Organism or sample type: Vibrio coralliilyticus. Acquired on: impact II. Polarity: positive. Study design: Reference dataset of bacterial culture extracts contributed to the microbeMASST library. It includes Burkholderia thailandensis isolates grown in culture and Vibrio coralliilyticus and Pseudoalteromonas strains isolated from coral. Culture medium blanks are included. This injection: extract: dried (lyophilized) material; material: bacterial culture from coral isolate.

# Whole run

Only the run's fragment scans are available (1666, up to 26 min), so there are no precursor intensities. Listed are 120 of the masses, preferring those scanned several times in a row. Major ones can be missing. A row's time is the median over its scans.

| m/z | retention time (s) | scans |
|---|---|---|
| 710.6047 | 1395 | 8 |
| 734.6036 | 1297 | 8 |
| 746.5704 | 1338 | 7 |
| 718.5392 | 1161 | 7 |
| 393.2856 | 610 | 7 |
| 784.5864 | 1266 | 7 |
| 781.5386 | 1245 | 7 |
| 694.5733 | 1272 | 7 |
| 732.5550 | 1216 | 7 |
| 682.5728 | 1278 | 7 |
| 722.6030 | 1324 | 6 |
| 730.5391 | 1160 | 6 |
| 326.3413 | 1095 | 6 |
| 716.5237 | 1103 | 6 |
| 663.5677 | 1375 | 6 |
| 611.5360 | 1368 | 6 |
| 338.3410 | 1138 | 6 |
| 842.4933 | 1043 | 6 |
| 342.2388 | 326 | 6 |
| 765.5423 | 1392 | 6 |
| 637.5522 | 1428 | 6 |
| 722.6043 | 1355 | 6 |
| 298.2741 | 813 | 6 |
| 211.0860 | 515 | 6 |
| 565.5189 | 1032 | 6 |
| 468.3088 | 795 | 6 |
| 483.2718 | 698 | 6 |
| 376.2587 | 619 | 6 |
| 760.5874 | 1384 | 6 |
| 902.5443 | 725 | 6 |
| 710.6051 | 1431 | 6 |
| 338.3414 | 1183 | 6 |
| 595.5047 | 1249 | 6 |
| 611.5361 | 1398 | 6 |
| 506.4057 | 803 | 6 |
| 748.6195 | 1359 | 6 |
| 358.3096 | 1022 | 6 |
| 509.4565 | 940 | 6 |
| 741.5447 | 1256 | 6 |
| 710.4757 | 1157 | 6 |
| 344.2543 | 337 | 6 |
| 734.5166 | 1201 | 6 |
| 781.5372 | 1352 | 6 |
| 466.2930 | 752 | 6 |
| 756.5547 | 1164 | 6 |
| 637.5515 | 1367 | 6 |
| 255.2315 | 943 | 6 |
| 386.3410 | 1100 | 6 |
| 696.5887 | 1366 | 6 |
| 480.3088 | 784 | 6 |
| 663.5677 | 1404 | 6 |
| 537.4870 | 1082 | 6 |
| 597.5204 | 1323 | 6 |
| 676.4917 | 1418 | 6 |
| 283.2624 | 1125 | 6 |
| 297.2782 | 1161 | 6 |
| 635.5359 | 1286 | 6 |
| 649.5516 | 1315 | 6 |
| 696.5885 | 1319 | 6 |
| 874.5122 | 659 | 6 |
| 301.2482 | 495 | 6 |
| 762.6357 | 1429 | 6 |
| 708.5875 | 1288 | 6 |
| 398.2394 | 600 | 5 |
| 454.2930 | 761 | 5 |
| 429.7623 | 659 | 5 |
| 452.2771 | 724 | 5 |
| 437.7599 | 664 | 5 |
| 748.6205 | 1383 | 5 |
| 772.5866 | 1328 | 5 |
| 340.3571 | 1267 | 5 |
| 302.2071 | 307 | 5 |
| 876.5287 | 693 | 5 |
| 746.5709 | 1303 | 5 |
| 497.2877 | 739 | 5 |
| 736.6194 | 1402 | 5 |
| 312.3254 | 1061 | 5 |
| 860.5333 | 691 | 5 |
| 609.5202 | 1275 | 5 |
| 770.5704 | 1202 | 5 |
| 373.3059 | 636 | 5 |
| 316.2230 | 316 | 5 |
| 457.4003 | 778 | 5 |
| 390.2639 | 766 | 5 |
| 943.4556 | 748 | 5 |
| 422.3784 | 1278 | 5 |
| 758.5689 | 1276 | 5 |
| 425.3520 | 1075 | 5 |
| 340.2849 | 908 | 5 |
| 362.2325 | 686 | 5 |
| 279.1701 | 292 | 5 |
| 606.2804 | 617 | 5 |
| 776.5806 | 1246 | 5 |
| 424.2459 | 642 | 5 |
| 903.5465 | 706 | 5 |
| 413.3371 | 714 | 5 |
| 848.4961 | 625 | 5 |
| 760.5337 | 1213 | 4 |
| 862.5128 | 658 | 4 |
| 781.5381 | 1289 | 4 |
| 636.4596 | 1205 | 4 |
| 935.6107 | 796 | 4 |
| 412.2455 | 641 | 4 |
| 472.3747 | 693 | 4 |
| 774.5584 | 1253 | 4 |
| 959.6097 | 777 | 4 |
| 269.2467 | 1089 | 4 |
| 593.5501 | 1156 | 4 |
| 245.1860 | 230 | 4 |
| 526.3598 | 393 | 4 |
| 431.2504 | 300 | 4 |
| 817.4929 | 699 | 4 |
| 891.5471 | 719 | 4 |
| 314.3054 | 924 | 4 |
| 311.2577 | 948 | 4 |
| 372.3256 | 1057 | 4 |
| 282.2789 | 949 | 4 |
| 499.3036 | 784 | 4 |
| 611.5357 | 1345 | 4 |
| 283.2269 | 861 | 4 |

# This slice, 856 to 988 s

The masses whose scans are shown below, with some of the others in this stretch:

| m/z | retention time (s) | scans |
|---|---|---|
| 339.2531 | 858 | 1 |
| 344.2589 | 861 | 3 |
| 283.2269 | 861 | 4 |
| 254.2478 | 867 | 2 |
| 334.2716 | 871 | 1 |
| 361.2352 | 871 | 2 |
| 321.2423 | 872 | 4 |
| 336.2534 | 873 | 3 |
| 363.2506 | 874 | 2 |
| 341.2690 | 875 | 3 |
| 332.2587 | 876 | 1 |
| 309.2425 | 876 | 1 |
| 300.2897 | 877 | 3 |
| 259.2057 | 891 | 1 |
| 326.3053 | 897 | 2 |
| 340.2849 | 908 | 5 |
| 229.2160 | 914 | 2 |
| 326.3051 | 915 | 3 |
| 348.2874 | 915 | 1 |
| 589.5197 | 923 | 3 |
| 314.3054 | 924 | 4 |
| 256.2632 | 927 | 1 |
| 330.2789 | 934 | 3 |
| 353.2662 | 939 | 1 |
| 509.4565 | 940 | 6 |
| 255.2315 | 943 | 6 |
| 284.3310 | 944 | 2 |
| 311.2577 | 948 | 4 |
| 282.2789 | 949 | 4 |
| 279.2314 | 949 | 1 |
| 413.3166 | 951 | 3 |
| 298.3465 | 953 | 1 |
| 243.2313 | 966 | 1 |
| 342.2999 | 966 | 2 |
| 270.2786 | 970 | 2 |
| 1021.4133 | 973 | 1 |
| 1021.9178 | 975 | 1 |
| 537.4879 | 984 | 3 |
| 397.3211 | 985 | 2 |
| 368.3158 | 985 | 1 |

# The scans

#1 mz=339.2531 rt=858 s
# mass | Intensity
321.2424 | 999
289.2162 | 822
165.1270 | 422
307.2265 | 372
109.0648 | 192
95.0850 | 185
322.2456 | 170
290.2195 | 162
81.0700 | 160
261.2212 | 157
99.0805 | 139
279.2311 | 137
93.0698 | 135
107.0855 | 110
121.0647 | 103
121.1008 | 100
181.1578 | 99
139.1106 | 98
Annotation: Likely formula C20H34O4 ([M+H]+, ion C20H35O4+).
Fragment ions:
- 321.2424: C20H33O3+ loss of H2O
- 307.2265: C19H31O3+ loss of CH4O
- 289.2162: C19H29O2+
- 279.2311: C18H31O2+ loss of C2H4O2
- 261.2212: C18H29O+ loss of C2H6O3
- 181.1578: C12H21O+ loss of C8H14O3
- 165.1270: C11H17O+ loss of C9H18O3
- 139.1106: C9H15O+
- 121.1008: C9H13+
- 121.0647: C8H9O+
- 109.0648: C7H9O+
- 107.0855: C8H11+
- 99.0805: C6H11O+
- 95.0850: C7H11+
- 93.0698: C7H9+
- 81.0700: C6H9+

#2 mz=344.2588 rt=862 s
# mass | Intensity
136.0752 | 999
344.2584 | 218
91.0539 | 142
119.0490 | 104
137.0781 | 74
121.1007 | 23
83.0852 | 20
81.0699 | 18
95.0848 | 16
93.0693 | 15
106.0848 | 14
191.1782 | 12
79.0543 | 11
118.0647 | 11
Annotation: Ion formula C22H34NO2+; adduct and structure open.
Fragment ions:
- 344.2584: C22H34NO2+ (precursor)
- 136.0752: C8H10NO+
- 119.0490: C8H7O+
- 91.0539: C7H7+

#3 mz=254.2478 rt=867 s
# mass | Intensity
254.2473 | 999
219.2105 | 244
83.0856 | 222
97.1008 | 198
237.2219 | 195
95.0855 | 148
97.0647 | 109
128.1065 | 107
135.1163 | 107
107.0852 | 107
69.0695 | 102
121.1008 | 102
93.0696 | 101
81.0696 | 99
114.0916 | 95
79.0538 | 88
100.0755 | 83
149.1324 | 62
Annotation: Likely formula C16H31NO ([M+H]+, ion C16H32NO+). Likely class: Fatty Acyls.
Fragment ions:
- 254.2473: C16H32NO+ (precursor)
- 219.2105: C16H27+ loss of H2O + NH3
- 135.1163: C10H15+
- 128.1065: C7H14NO+ loss of C9H18
- 121.1008: C9H13+
- 114.0916: C6H12NO+ loss of C10H20
- 107.0852: C8H11+
- 100.0755: C5H10NO+ loss of C11H22
- 97.1008: C7H13+ loss of C9H19NO
- 97.0647: C6H9O+ loss of C10H23N
- 95.0855: C7H11+ loss of C9H21NO
- 93.0696: C7H9+
- 83.0856: C6H11+ loss of C10H21NO
- 81.0696: C6H9+ loss of C10H23NO
- 79.0538: C6H7+
- 69.0695: C5H9+ loss of C11H23NO

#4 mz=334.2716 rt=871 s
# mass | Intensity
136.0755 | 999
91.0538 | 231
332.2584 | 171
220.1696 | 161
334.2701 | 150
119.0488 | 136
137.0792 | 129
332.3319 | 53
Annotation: Ion formula C19H37NNaO2+; adduct and structure open. Another ion of the same compound would help confirm this.

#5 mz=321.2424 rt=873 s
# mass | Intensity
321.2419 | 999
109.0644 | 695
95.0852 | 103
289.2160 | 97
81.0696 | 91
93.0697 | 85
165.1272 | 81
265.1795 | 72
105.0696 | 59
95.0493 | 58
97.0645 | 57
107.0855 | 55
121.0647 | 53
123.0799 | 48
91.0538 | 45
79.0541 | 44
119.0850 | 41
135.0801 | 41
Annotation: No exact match. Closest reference: FA 18:3 methyl ester ([M+H]+ 293.2475), shifted by +27.9949 (+CO). So [M+H]+ of C20H32O3. The scaffold is a hypothesis.
Fragment ions:
- 321.2419: C20H33O3+ (precursor)
- 289.2160: C19H29O2+ loss of CH4O
- 165.1272: C11H17O+ loss of C9H16O2
- 135.0801: C9H11O+ loss of C11H22O2
- 123.0799: C8H11O+ loss of C12H22O2
- 121.0647: C8H9O+
- 119.0850: C9H11+
- 109.0644: C7H9O+
- 107.0855: C8H11+
- 105.0696: C8H9+
- 97.0645: C6H9O+
- 95.0852: C7H11+
- 95.0493: C6H7O+
- 93.0697: C7H9+
- 91.0538: C7H7+
- 81.0696: C6H9+
- 79.0541: C6H7+

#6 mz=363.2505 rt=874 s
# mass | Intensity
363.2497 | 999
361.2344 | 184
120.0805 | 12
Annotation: Ion formula probably C20H36NaO4+. Another ion of the same compound would help confirm this.

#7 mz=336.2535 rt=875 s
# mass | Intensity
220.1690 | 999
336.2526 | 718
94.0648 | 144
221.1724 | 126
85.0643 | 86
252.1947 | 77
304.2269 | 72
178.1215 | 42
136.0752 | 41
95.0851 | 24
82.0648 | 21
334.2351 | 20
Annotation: Likely formula C20H33NO3 ([M+H]+, ion C20H34NO3+).
Fragment ions:
- 336.2526: C20H34NO3+ (precursor)
- 304.2269: C19H30NO2+ loss of CH4O
- 252.1947: C15H26NO2+ loss of C5H8O
- 220.1690: C14H22NO+ loss of C6H12O2
- 178.1215: C11H16NO+ loss of C9H18O2
- 136.0752: C8H10NO+
- 94.0648: C6H8N+
- 85.0643: C5H9O+

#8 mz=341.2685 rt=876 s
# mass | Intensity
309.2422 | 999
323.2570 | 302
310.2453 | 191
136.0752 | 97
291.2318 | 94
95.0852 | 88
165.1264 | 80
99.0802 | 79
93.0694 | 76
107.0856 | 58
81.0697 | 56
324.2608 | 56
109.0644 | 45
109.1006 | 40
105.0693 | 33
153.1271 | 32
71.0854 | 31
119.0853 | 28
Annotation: Ion formula probably C20H37O4+.
Fragment ions:
- 323.2570: C20H35O3+ loss of H2O
- 309.2422: C19H33O3+ loss of CH4O
- 291.2318: C19H31O2+
- 165.1264: C11H17O+ loss of C9H20O3
- 109.1006: C8H13+
- 109.0644: C7H9O+
- 107.0856: C8H11+
- 99.0802: C6H11O+
- 95.0852: C7H11+
- 93.0694: C7H9+
- 81.0697: C6H9+

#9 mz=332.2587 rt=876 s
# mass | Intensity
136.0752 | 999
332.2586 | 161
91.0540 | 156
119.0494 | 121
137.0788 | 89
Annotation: Ion formula C21H34NO2+; adduct and structure open.
Possible structures for C21H35NO3 [M+H-H2O]+ (probability):
- CCCCCCCCCCCCC(=O)NCC(O)c1ccc(O)cc1 (in silico) 0.12
- not listed 0.88
Fragment ions:
- 332.2586: C21H34NO2+ (precursor)
- 136.0752: C8H10NO+ loss of C13H24O
- 119.0494: C8H7O+
- 91.0540: C7H7+

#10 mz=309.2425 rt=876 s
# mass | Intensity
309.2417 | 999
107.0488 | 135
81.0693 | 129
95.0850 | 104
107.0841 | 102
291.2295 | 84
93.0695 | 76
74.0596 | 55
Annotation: Likely formula C19H32O3 ([M+H]+, ion C19H33O3+).
Possible structures for C19H32O3 [M+H]+ (probability):
- CCCCCc1cc(C)c(CCCCCCCCC(=O)O)o1 0.11
- 9-(3,4-dimethyl-5-butylfuran-2-yl)-nonanoic acid, CCCCc1oc(CCCCCCCCC(=O)O)c(C)c1C 0.07
- 10-(3,4-dimethyl-5-propylfuran-2-yl)decanoic acid, CCCc1oc(CCCCCCCCCC(=O)O)c(C)c1C 0.03
- not listed 0.79
Fragment ions:
- 309.2417: C19H33O3+ (precursor)
- 291.2295: C19H31O2+ loss of H2O
- 107.0488: C7H7O+
- 95.0850: C7H11+
- 93.0695: C7H9+
- 81.0693: C6H9+

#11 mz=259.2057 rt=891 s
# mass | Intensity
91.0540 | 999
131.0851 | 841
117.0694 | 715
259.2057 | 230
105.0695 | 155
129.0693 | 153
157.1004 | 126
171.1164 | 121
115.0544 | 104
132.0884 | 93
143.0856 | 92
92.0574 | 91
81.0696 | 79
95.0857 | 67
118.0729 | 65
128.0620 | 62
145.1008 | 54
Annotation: Ion formula C18H27O+; adduct and structure open.
Fragment ions:
- 259.2057: C18H27O+ (precursor)
- 171.1164: C13H15+ loss of C5H12O
- 157.1004: C12H13+ loss of C6H14O
- 145.1008: C11H13+ loss of C7H14O
- 143.0856: C11H11+ loss of C7H16O
- 131.0851: C10H11+ loss of C8H16O
- 129.0693: C10H9+ loss of C8H18O
- 117.0694: C9H9+ loss of C9H18O
- 115.0544: C9H7+ loss of C9H20O
- 105.0695: C8H9+ loss of C10H18O
- 95.0857: C7H11+ loss of C11H16O
- 91.0540: C7H7+ loss of C11H20O
- 81.0696: C6H9+ loss of C12H18O

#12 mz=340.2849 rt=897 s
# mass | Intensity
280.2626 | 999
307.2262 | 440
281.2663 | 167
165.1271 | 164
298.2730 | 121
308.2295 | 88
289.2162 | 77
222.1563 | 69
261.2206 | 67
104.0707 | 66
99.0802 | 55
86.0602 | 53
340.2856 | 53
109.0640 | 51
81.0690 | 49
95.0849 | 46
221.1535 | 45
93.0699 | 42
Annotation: Ion formula C20H38NO3+; adduct and structure open.
Fragment ions:
- 340.2856: C20H38NO3+ (precursor)
- 298.2730: C18H36NO2+ loss of C2H2O
- 280.2626: C18H34NO+ loss of C2H4O2
- 261.2206: C18H29O+
- 165.1271: C11H17O+ loss of C9H21NO2
- 109.0640: C7H9O+
- 104.0707: C4H10NO2+
- 99.0802: C6H11O+
- 95.0849: C7H11+
- 93.0699: C7H9+
- 86.0602: C4H8NO+
- 81.0690: C6H9+

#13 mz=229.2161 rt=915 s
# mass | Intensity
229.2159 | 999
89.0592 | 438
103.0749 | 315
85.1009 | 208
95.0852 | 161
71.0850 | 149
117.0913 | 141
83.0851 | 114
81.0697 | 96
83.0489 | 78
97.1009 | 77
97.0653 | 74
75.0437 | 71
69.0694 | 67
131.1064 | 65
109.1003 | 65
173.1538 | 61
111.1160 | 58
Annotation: Likely formula C14H28O2 ([M+H]+, ion C14H29O2+). Likely class: Fatty Acyls.
Possible structures for C14H28O2 [M+H]+ (probability):
- Ethyl dodecanoate, CCCCCCCCCCCC(=O)OCC 0.08
- Myristic acid, CCCCCCCCCCCCCC(=O)O 0.07
- not listed 0.85
Fragment ions:
- 229.2159: C14H29O2+ (precursor)
- 173.1538: C10H21O2+ loss of C4H8
- 131.1064: C7H15O2+ loss of C7H14
- 117.0913: C6H13O2+ loss of C8H16
- 111.1160: C8H15+ loss of C6H14O2
- 109.1003: C8H13+
- 103.0749: C5H11O2+ loss of C9H18
- 97.1009: C7H13+ loss of C7H16O2
- 97.0653: C6H9O+
- 95.0852: C7H11+
- 85.1009: C6H13+ loss of C8H16O2
- 83.0851: C6H11+ loss of C8H18O2
- 83.0489: C5H7O+
- 81.0697: C6H9+
- 75.0437: C3H7O2+ loss of C11H22
- 71.0850: C5H11+ loss of C9H18O2
- 69.0694: C5H9+ loss of C9H20O2

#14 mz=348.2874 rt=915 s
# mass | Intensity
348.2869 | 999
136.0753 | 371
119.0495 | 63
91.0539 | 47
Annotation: Ion formula C20H39NNaO2+; adduct and structure open. Another ion of the same compound would help confirm this.

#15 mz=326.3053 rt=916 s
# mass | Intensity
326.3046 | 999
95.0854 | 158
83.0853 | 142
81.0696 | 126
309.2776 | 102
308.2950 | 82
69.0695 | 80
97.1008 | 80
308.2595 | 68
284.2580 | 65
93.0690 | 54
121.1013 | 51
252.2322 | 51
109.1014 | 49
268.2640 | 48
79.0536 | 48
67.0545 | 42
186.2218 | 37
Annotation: [M+H]+ of NAE 18:1, C20H39NO2.
Fragment ions:
- 326.3046: C20H40NO2+ (precursor)
- 309.2776: C20H37O2+ loss of NH3
- 308.2950: C20H38NO+ loss of H2O
- 284.2580: C17H34NO2+ loss of C3H6
- 252.2322: C16H30NO+ loss of C4H10O
- 186.2218: C12H28N+ loss of C8H12O2
- 121.1013: C9H13+
- 109.1014: C8H13+
- 97.1008: C7H13+
- 95.0854: C7H11+
- 93.0690: C7H9+
- 83.0853: C6H11+
- 81.0696: C6H9+
- 79.0536: C6H7+
- 69.0695: C5H9+
- 67.0545: C5H7+

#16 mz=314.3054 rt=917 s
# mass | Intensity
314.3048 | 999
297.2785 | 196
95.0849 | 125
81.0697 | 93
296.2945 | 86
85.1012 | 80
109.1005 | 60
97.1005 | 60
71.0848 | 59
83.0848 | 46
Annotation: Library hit: Heptadecanoyl Ethanolamide; C19H39NO2; [M+H]+; O=C(CCCCCCCCCCCCCCCC)NCCO. Lipid shorthand: NAE 17:0. Branching and double-bond position are not determined by this spectrum. Belongs to Organonitrogen compounds.
Fragment ions:
- 314.3048: C19H40NO2+ (precursor)
- 297.2785: C19H37O2+ loss of NH3
- 296.2945: C19H38NO+ loss of H2O
- 109.1005: C8H13+
- 97.1005: C7H13+
- 95.0849: C7H11+
- 85.1012: C6H13+
- 83.0848: C6H11+
- 81.0697: C6H9+
- 71.0848: C5H11+

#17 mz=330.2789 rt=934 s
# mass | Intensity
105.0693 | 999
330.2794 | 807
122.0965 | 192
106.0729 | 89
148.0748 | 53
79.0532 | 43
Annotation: Ion formula C22H36NO+; adduct and structure open.
Fragment ions:
- 330.2794: C22H36NO+ (precursor)
- 148.0748: C9H10NO+ loss of C13H26
- 122.0965: C8H12N+
- 105.0693: C8H9+
- 79.0532: C6H7+

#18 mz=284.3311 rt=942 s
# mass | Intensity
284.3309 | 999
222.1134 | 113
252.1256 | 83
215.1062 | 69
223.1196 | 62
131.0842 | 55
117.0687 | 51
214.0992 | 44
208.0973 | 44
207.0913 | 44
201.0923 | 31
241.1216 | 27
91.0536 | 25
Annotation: No annotation.

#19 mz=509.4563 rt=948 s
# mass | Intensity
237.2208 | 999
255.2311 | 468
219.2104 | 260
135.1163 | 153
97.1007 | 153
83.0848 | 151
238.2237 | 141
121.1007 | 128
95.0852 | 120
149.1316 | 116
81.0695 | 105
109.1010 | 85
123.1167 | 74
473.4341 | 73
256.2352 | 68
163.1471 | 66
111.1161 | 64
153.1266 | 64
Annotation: Ion formula C32H61O4+; adduct and structure open.
Fragment ions:
- 473.4341: C32H57O2+ loss of 2 H2O
- 255.2311: C16H31O2+
- 237.2208: C16H29O+
- 219.2104: C16H27+
- 163.1471: C12H19+
- 153.1266: C10H17O+
- 149.1316: C11H17+
- 135.1163: C10H15+
- 123.1167: C9H15+
- 121.1007: C9H13+
- 111.1161: C8H15+
- 109.1010: C8H13+
- 97.1007: C7H13+
- 95.0852: C7H11+
- 83.0848: C6H11+
- 81.0695: C6H9+

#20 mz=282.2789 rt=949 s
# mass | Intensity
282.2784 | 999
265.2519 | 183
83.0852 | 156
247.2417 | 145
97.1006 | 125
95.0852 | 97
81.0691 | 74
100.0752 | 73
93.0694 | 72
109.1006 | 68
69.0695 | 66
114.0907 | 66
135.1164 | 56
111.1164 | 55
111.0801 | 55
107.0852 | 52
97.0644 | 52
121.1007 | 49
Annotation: C18H35NO, seen as [M+H]+: FA 18:1 amide. Compound class: fatty acid amide.
Fragment ions:
- 282.2784: C18H36NO+ (precursor)
- 265.2519: C18H33O+ loss of NH3
- 247.2417: C18H31+ loss of H2O + NH3
- 135.1164: C10H15+
- 121.1007: C9H13+
- 114.0907: C6H12NO+ loss of C12H24
- 111.1164: C8H15+ loss of C10H21NO
- 111.0801: C7H11O+ loss of C11H25N
- 109.1006: C8H13+ loss of C10H23NO
- 107.0852: C8H11+
- 100.0752: C5H10NO+ loss of C13H26
- 97.1006: C7H13+ loss of C11H23NO
- 97.0644: C6H9O+ loss of C12H27N
- 95.0852: C7H11+ loss of C11H25NO
- 93.0694: C7H9+
- 83.0852: C6H11+ loss of C12H25NO
- 81.0691: C6H9+

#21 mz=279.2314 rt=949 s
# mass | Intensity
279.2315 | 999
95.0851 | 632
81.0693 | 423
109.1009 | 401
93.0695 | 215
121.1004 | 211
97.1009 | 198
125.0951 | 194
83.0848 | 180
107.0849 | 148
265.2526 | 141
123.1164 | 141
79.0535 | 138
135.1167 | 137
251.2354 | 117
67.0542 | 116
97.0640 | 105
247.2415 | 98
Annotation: Ion formula C18H31O2+; adduct and structure open. Likely class: Fatty Acyls.
Fragment ions:
- 279.2315: C18H31O2+ (precursor)
- 251.2354: C17H31O+ loss of CO
- 135.1167: C10H15+ loss of C8H16O2
- 125.0951: C8H13O+ loss of C10H18O
- 123.1164: C9H15+ loss of C9H16O2
- 121.1004: C9H13+ loss of C9H18O2
- 109.1009: C8H13+ loss of C10H18O2
- 107.0849: C8H11+ loss of C10H20O2
- 97.1009: C7H13+ loss of C11H18O2
- 97.0640: C6H9O+ loss of C12H22O
- 95.0851: C7H11+ loss of C11H20O2
- 93.0695: C7H9+ loss of C11H22O2
- 83.0848: C6H11+ loss of C12H20O2
- 81.0693: C6H9+ loss of C12H22O2
- 79.0535: C6H7+
- 67.0542: C5H7+

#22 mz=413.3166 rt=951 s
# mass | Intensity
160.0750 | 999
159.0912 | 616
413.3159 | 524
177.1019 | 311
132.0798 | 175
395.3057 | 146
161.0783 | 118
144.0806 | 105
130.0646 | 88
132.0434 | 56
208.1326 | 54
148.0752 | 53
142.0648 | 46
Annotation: Level 3: related to FA 16:1 amide of tryptophan, with -CO (-27.9949 Da). Likely C26H40N2O2, observed as [M+H]+. The link is tentative.
Fragment ions:
- 413.3159: C26H41N2O2+ (precursor)
- 395.3057: C26H39N2O+ loss of H2O
- 177.1019: C10H13N2O+
- 160.0750: C10H10NO+
- 159.0912: C10H11N2+
- 144.0806: C10H10N+
- 142.0648: C10H8N+
- 132.0798: C9H10N+
- 130.0646: C9H8N+

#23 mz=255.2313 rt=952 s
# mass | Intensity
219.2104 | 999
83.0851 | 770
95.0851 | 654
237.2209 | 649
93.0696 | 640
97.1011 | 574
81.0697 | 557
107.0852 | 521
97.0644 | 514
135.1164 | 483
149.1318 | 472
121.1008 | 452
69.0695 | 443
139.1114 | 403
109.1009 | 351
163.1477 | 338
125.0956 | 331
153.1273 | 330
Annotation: Ion formula C16H31O2+; adduct and structure open.
Fragment ions:
- 237.2209: C16H29O+ loss of H2O
- 219.2104: C16H27+ loss of 2 H2O
- 153.1273: C10H17O+ loss of C6H14O
- 139.1114: C9H15O+ loss of C7H16O
- 135.1164: C10H15+
- 125.0956: C8H13O+ loss of C8H18O
- 121.1008: C9H13+
- 109.1009: C8H13+ loss of C8H18O2
- 107.0852: C8H11+
- 97.1011: C7H13+ loss of C9H18O2
- 97.0644: C6H9O+ loss of C10H22O
- 95.0851: C7H11+ loss of C9H20O2
- 93.0696: C7H9+
- 83.0851: C6H11+ loss of C10H20O2
- 81.0697: C6H9+ loss of C10H22O2
- 69.0695: C5H9+ loss of C11H22O2

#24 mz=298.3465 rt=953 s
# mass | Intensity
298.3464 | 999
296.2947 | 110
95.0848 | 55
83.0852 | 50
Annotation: Ion formula probably C20H44N+.

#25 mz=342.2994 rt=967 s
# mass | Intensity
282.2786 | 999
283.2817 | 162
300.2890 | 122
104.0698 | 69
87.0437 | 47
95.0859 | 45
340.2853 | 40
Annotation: Likely formula C20H39NO3 ([M+H]+, ion C20H40NO3+).
Fragment ions:
- 300.2890: C18H38NO2+ loss of C2H2O
- 282.2786: C18H36NO+ loss of C2H4O2
- 104.0698: C4H10NO2+
- 95.0859: C7H11+
- 87.0437: C4H7O2+

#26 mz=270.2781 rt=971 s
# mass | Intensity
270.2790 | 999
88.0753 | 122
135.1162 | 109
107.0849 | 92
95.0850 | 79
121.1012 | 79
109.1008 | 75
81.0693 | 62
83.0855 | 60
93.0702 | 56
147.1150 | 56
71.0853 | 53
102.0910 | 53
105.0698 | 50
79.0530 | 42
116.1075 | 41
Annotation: Ion formula probably C17H36NO+.
Fragment ions:
- 270.2790: C17H36NO+ (precursor)
- 135.1162: C10H15+
- 121.1012: C9H13+
- 116.1075: C6H14NO+ loss of C11H22
- 109.1008: C8H13+
- 107.0849: C8H11+
- 102.0910: C5H12NO+ loss of C12H24
- 95.0850: C7H11+
- 93.0702: C7H9+
- 88.0753: C4H10NO+ loss of C13H26
- 83.0855: C6H11+ loss of C11H25NO
- 81.0693: C6H9+
- 79.0530: C6H7+
- 71.0853: C5H11+ loss of C12H25NO

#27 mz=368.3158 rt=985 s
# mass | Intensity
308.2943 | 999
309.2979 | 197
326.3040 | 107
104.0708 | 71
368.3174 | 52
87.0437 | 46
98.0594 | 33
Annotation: [M+H]+ of C22H41NO3; a weak lead is 2-[[(Z)-octadec-9-enoyl]amino]ethyl acetate, CCCCCCCCC=CCCCCCCCC(=O)NCCOC(C)=O or something close to it. Likely class: Fatty Acyls.
Fragment ions:
- 368.3174: C22H42NO3+ (precursor)
- 326.3040: C20H40NO2+ loss of C2H2O
- 308.2943: C20H38NO+ loss of C2H4O2
- 104.0708: C4H10NO2+
- 87.0437: C4H7O2+

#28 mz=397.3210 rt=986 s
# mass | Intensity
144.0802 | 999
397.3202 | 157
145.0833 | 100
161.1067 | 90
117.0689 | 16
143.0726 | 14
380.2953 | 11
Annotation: Likely formula C26H40N2O ([M+H]+, ion C26H41N2O+). Likely class: Indoles and derivatives.
Fragment ions:
- 397.3202: C26H41N2O+ (precursor)
- 161.1067: C10H13N2+
- 144.0802: C10H10N+

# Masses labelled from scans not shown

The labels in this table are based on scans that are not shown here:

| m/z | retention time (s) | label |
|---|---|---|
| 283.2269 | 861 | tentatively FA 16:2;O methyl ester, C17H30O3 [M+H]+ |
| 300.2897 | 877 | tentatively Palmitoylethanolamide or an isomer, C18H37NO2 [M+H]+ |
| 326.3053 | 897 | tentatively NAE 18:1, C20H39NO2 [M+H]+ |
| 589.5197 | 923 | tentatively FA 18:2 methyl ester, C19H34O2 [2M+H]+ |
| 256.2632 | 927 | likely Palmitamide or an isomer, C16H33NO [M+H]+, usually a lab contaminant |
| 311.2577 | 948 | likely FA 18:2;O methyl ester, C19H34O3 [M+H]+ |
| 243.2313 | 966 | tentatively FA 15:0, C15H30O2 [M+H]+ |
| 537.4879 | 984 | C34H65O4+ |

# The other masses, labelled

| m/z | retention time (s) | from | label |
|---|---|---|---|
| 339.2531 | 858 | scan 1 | probably C20H34O4 [M+H]+ |
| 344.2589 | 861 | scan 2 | C22H34NO2+ |
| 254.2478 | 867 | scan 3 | probably C16H31NO [M+H]+ |
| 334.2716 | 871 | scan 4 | probably C19H37NNaO2+ |
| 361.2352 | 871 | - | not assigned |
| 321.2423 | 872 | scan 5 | probably C20H32O3 [M+H]+ |
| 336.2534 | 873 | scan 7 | probably C20H33NO3 [M+H]+ |
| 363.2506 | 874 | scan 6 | tentatively C20H36NaO4+ |
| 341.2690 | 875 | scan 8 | tentatively C20H37O4+ |
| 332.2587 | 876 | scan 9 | C21H34NO2+ |
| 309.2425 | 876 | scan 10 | probably C19H32O3 [M+H]+ |
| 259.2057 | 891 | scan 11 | C18H27O+ |
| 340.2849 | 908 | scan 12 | C20H38NO3+ |
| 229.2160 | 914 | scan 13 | probably C14H28O2 [M+H]+ |
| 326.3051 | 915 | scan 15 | NAE 18:1, C20H39NO2 [M+H]+ |
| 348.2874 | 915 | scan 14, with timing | probably [M+Na]+ of the molecule that gives 326.3051 (NAE 18:1) |
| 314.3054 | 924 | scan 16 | putatively Heptadecanoyl Ethanolamide or an isomer, C19H39NO2 [M+H]+ |
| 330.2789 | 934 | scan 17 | C22H36NO+ |
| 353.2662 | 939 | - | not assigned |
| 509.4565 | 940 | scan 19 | C32H61O4+ |
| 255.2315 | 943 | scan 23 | C16H31O2+ |
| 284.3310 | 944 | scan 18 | not assigned |
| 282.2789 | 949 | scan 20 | putatively FA 18:1 amide, C18H35NO [M+H]+, usually a lab contaminant |
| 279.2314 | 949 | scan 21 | C18H31O2+ |
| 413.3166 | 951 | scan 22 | probably C26H40N2O2 [M+H]+ |
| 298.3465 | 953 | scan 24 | tentatively C20H44N+ |
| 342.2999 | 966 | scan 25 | probably C20H39NO3 [M+H]+ |
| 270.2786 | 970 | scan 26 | tentatively C17H36NO+ |
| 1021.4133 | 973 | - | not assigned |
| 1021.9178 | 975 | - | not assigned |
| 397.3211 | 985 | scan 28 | probably C26H40N2O [M+H]+ |
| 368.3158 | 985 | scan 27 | tentatively 2-[[(Z)-octadec-9-enoyl]amino]ethyl acetate or an isomer, C22H41NO3 [M+H]+, usually a lab contaminant |

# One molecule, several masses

- At 915 s, 2 masses probably come from one molecule, NAE 18:1 (C20H39NO2): 326.3051 [M+H]+ and 348.2874 [M+Na]+.